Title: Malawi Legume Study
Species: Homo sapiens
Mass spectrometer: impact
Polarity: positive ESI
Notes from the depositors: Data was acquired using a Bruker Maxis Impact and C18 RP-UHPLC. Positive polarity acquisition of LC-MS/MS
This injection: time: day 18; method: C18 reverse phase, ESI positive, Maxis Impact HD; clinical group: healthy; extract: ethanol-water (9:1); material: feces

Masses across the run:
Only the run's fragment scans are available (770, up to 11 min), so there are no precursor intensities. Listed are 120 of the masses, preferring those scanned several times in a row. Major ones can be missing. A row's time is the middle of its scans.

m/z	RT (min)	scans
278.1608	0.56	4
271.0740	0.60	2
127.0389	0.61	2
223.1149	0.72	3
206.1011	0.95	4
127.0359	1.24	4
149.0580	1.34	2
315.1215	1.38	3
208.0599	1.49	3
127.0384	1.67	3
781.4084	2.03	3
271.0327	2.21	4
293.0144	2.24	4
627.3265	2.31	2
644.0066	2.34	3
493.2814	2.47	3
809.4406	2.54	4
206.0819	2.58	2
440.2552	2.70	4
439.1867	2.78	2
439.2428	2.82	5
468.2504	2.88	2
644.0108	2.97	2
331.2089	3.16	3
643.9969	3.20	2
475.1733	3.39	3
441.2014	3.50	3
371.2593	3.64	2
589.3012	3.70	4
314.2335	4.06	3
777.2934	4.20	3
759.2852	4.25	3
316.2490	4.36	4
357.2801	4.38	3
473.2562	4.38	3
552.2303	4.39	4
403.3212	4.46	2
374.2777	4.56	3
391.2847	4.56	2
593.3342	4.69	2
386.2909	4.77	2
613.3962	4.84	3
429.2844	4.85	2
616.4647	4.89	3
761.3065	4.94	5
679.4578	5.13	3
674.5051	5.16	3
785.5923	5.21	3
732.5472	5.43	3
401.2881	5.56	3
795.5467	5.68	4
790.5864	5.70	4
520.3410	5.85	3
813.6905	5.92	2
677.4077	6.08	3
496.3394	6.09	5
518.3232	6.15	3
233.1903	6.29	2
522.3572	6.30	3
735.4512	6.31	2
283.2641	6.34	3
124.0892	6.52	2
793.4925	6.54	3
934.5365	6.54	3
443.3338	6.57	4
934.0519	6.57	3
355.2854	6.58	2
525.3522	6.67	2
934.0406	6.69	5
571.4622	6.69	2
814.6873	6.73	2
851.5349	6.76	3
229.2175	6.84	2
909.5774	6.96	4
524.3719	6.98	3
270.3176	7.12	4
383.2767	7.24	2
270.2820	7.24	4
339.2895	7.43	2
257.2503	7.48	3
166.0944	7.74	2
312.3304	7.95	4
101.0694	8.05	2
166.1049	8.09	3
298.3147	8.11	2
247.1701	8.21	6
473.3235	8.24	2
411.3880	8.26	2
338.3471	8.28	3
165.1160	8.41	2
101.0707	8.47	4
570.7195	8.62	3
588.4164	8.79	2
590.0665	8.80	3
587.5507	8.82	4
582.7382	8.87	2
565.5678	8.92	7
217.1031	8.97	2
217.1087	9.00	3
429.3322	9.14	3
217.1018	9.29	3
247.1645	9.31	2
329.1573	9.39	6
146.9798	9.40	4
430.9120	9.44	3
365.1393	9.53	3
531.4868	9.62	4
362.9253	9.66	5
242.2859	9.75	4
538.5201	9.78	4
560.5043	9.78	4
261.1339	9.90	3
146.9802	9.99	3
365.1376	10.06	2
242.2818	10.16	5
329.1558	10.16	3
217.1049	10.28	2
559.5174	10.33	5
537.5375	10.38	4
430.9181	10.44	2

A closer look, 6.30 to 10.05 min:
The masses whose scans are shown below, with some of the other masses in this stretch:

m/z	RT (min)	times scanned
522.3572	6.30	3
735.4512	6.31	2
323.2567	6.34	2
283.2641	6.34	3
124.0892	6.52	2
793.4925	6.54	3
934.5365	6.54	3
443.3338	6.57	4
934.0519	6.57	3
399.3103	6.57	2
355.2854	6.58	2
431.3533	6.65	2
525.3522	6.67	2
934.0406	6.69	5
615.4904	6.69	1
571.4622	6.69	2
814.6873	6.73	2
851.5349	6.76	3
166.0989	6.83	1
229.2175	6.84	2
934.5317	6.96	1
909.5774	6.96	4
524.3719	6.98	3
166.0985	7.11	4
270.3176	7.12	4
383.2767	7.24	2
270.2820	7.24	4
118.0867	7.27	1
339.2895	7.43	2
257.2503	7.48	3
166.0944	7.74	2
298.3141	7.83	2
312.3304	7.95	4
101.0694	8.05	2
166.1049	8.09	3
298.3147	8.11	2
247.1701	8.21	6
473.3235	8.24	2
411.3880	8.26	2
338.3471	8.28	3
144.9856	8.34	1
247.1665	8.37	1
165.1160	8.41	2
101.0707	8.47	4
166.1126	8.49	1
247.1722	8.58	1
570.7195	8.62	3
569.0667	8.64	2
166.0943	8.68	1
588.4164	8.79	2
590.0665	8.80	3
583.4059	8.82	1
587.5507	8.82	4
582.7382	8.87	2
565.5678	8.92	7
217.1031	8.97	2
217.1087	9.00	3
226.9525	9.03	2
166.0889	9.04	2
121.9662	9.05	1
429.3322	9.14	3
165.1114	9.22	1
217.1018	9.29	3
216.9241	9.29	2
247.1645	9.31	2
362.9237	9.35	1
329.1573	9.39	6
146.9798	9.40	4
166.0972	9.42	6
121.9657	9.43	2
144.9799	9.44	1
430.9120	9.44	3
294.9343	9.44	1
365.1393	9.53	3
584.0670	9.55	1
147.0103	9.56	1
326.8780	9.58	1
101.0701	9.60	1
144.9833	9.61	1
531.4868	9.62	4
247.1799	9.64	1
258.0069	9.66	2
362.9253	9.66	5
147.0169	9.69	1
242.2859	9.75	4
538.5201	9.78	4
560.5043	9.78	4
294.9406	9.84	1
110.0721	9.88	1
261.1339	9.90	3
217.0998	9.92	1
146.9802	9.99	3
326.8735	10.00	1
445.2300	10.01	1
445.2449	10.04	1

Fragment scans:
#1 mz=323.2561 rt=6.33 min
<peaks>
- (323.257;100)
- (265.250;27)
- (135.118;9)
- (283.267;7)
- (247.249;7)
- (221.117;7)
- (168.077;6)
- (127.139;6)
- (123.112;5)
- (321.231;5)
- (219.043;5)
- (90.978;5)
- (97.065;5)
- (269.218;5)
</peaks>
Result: Best ion formula, uncertain: C20H35O3+. This scan alone may not settle the call.

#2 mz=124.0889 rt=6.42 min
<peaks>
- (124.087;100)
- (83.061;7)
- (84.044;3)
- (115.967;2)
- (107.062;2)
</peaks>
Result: Best ion formula, uncertain: C6H10N3+.

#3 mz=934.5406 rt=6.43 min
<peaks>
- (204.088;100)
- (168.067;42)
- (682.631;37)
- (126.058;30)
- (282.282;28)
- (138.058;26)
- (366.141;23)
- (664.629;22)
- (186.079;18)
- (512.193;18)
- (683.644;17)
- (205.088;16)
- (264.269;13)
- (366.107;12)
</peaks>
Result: Best ion formula, uncertain: C46H80NO18+. This scan alone may not settle the call.
Peak assignments: 168.067 = C8H10NO3+; 204.088 = C8H14NO5+; 264.269 = C18H34N+; 366.141 = C14H24NO10+; 512.193 = C27H30NO9+

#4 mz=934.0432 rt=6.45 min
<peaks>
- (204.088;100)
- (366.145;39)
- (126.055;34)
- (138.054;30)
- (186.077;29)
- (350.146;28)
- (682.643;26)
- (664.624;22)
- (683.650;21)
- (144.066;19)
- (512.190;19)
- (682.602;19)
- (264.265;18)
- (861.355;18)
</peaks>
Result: Fragments with one fitting formula: 144.066 C6H10NO3+.

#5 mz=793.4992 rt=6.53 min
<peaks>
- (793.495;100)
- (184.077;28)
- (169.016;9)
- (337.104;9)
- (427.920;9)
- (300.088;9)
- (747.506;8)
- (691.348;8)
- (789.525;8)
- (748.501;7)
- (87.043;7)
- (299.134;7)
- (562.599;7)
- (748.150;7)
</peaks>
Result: Fragments with one fitting formula: 87.043 C4H7O2+.

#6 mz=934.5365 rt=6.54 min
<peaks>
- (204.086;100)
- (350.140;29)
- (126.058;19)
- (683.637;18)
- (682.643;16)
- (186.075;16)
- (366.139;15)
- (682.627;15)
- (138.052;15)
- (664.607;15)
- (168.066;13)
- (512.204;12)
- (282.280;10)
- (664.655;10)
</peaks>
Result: Best ion formula, uncertain: C46H80NO18+.
Peak assignments: 168.066 = C8H10NO3+; 186.075 = C8H12NO4+; 204.086 = C8H14NO5+; 282.280 = C18H36NO+; 350.140 = C21H20NO4+; 366.139 = C14H24NO10+

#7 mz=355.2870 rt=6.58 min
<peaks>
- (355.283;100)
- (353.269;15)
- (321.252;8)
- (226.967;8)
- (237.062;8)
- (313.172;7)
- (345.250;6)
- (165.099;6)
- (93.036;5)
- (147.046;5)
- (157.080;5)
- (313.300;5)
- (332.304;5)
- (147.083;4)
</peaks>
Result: Best ion formula, uncertain: C21H39O4+. This scan alone may not settle the call.

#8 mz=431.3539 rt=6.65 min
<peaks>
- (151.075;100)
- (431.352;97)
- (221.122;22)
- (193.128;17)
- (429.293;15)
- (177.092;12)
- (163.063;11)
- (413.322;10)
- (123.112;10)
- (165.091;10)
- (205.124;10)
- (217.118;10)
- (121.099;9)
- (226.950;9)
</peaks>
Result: Ion formula C28H47O3+; adduct and structure open. This scan alone may not settle the call.
Peak assignments: 151.075 = C9H11O2+; 165.091 = C10H13O2+; 177.092 = C11H13O2+; 431.352 = precursor

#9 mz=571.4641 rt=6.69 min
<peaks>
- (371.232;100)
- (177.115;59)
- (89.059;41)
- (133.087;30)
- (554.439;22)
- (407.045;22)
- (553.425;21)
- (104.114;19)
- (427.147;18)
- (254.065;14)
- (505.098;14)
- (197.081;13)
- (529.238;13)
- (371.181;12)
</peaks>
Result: Neutral losses: NH3 to 554.439. Fragments with one fitting formula: 89.059 C4H9O2+. Possible markers: 89.059 (polyethylene glycol unit).

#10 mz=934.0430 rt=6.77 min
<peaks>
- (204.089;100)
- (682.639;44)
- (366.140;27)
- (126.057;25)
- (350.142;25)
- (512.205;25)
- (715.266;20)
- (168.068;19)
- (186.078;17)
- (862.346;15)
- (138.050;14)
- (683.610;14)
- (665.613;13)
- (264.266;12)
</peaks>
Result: No confident match or formula.

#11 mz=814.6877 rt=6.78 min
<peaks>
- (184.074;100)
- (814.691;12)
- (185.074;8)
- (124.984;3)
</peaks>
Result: [M+H]+ of SM 42:2;O2, C47H93N2O6P. What was isolated is the M+1 isotope of that ion.

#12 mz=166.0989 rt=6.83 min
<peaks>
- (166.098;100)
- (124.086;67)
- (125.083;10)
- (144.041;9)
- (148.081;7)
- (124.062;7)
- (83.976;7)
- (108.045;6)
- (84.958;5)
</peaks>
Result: Tentative formulas, best first: C8H12N3O+, score 0.08.

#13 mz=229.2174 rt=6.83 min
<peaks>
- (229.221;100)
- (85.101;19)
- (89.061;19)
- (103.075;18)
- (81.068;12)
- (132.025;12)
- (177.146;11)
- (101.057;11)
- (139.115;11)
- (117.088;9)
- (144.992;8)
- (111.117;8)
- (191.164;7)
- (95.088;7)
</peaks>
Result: Fragments with one fitting formula: 111.117 C8H15+, 89.061 C4H9O2+, 85.101 C6H13+. Possible markers: 89.061 (polyethylene glycol unit).

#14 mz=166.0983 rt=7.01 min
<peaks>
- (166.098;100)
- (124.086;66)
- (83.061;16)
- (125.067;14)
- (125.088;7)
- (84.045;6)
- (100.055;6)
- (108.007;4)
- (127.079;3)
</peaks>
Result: Ion C8H12N3O+, likely [M+H]+ of C8H11N3O; structure open.
Ranked candidates for C8H11N3O [M+H]+: N-(2,4-diaminophenyl)acetamide, CC(=O)Nc1ccc(N)cc1N (6%); CC(=O)Nc1ccc(C)c(N)n1 (in silico) (5%); CC(=O)Nc1nc(N)ccc1C (in silico) (4%); CC(=O)Nc1cc(C)cc(N)n1 (in silico) (4%); none of these (81%)
Peak assignments: 83.061 = C4H7N2+ (C4H5NO lost); 84.045 = C4H6NO+ (C4H6N2 lost); 124.086 = C6H10N3+ (C2H2O lost); 166.098 = precursor

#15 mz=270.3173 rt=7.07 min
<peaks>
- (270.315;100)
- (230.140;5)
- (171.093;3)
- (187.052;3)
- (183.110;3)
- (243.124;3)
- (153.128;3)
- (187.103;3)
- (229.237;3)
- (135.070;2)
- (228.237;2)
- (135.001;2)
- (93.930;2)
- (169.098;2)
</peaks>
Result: Ion formula C18H40N+; adduct and structure open. This scan alone may not settle the call.

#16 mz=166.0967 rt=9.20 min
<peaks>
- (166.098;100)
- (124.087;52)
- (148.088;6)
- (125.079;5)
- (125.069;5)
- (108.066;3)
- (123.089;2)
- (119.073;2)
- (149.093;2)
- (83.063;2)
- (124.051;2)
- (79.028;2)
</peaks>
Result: Neutral losses: C2H2O to 124.087. Tentative formulas, best first: C8H12N3O+, score 0.70. The first would be C8H11N3O as [M+H]+.

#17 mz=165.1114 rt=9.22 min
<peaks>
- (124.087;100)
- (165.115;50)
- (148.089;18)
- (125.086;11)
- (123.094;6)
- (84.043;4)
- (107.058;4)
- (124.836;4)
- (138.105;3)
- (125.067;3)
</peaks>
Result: Tentative formulas, best first: C6H14N4Na+, score 0.12.

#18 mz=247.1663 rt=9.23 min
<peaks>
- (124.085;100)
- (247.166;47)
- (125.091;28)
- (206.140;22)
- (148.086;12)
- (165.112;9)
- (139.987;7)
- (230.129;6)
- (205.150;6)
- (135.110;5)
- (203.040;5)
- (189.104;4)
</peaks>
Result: Best ion formula, uncertain: C12H19N6+. This scan alone may not settle the call.

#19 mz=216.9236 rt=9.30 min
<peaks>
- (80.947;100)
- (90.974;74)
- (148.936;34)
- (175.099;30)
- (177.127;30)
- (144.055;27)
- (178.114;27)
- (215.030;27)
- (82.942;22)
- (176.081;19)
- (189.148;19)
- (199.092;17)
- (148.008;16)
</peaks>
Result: Likely salt cluster ion: C2O2ClF3Na3+. This scan alone may not settle the call.

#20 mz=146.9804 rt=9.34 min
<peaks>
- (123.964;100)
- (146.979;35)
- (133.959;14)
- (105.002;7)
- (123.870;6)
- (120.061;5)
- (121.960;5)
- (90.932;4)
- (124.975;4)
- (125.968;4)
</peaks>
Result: Likely inorganic or metal-containing ion.

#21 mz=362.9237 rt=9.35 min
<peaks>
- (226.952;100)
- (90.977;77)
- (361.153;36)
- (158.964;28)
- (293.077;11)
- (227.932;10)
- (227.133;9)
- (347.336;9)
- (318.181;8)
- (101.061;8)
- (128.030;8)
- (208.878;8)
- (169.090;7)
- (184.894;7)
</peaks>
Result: Likely salt cluster ion.

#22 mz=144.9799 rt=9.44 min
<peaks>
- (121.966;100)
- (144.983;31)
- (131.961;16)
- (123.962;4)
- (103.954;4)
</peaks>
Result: Likely inorganic or metal-containing ion. This scan alone may not settle the call.

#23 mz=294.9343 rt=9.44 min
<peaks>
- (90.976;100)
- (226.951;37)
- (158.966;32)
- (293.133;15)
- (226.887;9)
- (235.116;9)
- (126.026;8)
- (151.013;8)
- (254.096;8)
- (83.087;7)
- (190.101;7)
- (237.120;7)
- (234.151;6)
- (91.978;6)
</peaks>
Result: Likely inorganic or metal-containing ion.

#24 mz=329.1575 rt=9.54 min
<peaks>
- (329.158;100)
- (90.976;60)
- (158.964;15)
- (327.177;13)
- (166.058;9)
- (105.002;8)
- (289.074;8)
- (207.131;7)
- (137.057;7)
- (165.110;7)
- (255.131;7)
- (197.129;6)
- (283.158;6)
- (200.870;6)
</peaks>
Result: No annotation.

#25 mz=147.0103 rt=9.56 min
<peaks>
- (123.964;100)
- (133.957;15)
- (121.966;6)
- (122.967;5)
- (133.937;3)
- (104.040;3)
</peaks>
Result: Likely inorganic or metal-containing ion.

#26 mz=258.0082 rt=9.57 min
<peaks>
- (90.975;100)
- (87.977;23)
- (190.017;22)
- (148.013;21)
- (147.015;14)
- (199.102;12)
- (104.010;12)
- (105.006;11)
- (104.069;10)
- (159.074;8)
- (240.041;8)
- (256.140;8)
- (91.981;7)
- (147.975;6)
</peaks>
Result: Likely inorganic or metal-containing ion. This scan alone may not settle the call.

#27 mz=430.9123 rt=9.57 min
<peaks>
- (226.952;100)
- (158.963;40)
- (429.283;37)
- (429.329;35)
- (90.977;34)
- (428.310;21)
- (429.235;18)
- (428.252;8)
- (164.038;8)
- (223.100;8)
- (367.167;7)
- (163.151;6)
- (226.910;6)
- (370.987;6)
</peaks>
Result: Likely salt cluster ion. This scan alone may not settle the call.

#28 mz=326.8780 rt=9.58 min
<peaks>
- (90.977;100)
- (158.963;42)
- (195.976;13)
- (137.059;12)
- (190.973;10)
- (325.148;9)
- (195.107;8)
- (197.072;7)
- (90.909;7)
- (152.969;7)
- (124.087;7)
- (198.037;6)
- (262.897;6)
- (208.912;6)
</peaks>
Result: Best ion formula, uncertain: C5H2ClKN4NaO3S2+. Another ion of the same compound would help confirm this. Some main peaks are unassigned, so the spectrum may be mixed.

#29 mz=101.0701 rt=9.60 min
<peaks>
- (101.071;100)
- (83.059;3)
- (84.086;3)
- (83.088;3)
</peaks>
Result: Best ion formula, uncertain: C4H9N2O+. This scan alone may not settle the call.

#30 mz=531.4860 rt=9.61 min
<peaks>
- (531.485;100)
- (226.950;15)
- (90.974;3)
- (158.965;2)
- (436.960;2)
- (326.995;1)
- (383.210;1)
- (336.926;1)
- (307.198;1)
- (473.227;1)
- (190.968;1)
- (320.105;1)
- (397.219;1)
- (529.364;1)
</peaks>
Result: Ion formula C32H64N2NaO2+; adduct and structure open. Another ion of the same compound would help confirm this.

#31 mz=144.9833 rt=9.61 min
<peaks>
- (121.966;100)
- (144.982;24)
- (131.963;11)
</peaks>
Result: Best ion formula, uncertain: C5H2N2NaS+. The call may need more than this one scan. Some main peaks are unassigned, so the spectrum may be mixed.

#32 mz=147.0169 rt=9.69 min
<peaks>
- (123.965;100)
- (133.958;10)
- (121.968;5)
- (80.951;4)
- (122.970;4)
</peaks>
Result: Likely inorganic or metal-containing ion.

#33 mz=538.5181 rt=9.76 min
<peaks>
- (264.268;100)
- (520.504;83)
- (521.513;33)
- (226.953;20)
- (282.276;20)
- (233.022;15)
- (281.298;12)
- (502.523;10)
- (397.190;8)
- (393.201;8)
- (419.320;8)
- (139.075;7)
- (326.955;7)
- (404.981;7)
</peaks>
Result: ceramide; Cer 18:1;O2/16:0; C34H67NO3; [M+H]+. Double-bond positions are not determined.
Peak assignments: 139.075 = C8H11O2+; 264.268 = C18H34N+

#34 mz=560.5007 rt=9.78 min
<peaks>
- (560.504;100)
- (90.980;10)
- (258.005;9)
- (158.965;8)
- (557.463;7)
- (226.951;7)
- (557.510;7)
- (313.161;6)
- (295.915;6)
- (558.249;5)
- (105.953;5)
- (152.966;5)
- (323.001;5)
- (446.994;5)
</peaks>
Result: Appears at about the same time as scan 33, and together they fit one molecule, C34H67NO3, as [M+H]+ there and [M+Na]+ here. Without that clue: Best ion formula, uncertain: C36H66NO3+. This scan alone may not settle the call.

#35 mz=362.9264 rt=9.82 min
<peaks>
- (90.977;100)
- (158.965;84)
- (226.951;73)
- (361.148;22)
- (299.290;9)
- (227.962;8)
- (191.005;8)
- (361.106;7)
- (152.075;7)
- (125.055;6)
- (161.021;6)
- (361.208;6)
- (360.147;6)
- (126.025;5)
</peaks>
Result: Likely salt cluster ion.

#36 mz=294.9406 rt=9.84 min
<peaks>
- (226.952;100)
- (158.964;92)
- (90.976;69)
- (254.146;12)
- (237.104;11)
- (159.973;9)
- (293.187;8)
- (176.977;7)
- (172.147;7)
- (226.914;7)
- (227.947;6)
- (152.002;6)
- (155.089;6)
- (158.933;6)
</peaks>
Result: Likely salt cluster ion.

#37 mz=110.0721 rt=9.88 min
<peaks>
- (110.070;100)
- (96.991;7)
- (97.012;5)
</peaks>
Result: Ion formula C5H8N3+; adduct and structure open. This scan alone may not settle the call.

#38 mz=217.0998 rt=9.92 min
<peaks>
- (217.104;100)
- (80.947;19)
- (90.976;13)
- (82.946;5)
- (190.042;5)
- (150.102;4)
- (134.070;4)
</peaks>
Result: Likely inorganic or metal-containing ion. This scan alone may not settle the call.

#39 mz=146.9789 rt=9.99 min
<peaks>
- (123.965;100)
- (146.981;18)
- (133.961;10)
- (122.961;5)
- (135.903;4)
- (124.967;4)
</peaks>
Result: Likely inorganic or metal-containing ion.

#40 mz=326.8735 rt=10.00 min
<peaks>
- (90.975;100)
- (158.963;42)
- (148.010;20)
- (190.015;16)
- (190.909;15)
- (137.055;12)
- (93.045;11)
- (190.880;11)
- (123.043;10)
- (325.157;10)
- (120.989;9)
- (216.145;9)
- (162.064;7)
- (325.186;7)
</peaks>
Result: Likely inorganic or metal-containing ion. This scan alone may not settle the call.

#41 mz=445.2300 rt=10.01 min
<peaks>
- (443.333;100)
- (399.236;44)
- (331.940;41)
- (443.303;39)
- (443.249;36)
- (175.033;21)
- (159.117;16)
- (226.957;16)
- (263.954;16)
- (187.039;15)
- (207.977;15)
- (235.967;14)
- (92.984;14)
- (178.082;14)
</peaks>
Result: Fragments with one fitting formula: 159.117 C12H15+.

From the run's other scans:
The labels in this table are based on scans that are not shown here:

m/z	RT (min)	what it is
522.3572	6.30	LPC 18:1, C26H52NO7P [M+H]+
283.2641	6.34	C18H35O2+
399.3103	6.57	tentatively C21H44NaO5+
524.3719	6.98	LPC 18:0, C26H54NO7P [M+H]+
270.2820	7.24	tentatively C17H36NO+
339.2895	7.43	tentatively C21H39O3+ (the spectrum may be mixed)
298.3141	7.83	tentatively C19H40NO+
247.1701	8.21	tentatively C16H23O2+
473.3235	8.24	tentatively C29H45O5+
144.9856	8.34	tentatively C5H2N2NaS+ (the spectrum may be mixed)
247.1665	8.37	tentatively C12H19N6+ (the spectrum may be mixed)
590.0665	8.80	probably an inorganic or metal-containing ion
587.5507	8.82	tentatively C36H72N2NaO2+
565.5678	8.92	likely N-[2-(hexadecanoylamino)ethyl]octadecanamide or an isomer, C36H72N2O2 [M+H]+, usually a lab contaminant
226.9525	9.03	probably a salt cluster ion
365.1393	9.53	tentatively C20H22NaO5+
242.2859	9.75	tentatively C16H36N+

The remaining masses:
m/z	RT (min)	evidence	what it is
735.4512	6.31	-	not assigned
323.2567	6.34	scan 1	tentatively C20H35O3+
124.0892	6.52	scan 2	tentatively C6H10N3+
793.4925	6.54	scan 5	not assigned
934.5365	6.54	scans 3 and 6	tentatively C46H80NO18+
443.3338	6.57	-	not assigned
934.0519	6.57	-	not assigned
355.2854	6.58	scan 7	tentatively C21H39O4+
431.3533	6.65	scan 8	probably C28H47O3+
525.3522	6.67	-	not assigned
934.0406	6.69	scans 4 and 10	not assigned
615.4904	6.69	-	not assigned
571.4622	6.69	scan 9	not assigned
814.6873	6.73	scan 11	perhaps an isotope peak of C47H94N2O6P+
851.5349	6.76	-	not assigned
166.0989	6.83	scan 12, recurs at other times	not assigned (perhaps background, or a peak's tail)
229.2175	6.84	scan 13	not assigned
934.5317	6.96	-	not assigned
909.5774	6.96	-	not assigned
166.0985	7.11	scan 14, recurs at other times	probably C8H11N3O [M+H]+ (perhaps background, or a peak's tail)
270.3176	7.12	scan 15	probably C18H40N+
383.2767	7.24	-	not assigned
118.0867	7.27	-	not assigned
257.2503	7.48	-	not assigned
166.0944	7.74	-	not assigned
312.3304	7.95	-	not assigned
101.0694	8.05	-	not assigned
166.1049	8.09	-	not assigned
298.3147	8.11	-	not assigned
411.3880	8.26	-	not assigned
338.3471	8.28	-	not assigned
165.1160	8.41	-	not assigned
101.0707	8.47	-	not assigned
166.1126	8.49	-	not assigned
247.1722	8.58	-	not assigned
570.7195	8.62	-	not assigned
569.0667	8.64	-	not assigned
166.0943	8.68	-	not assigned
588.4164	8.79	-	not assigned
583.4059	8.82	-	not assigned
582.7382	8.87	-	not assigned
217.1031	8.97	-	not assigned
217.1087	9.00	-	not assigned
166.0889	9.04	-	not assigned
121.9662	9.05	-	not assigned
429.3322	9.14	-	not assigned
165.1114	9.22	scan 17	not assigned
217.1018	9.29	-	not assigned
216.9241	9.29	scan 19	probably a salt cluster ion
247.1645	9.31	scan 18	tentatively C12H19N6+
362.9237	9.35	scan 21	probably a salt cluster ion
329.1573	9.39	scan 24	not assigned
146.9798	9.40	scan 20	probably an inorganic or metal-containing ion
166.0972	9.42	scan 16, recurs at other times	not assigned (perhaps background, or a peak's tail)
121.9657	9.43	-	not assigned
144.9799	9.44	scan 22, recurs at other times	probably an inorganic or metal-containing ion (perhaps background, or a peak's tail)
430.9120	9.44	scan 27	probably a salt cluster ion
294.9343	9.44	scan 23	probably an inorganic or metal-containing ion
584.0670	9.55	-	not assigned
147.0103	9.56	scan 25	probably an inorganic or metal-containing ion
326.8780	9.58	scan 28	tentatively C5H2ClKN4NaO3S2+ (the spectrum may be mixed)
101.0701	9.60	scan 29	tentatively C4H9N2O+
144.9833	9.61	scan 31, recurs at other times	tentatively C5H2N2NaS+ (the spectrum may be mixed) (perhaps background, or a peak's tail)
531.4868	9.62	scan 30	probably C32H64N2NaO2+
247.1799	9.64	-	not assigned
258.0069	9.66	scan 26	probably an inorganic or metal-containing ion
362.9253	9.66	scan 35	probably a salt cluster ion
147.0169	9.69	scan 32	probably an inorganic or metal-containing ion
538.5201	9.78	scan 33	Cer 18:1;O2/16:0, C34H67NO3 [M+H]+
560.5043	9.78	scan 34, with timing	tentatively C36H66NO3+, though it may just be [M+Na]+ of the molecule that gives 538.5201 (Cer 18:1;O2/16:0)
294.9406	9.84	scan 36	probably a salt cluster ion
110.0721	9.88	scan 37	probably C5H8N3+
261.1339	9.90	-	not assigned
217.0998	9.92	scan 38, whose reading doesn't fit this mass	not assigned
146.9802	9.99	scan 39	probably an inorganic or metal-containing ion
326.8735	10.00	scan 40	probably an inorganic or metal-containing ion
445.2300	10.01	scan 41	not assigned
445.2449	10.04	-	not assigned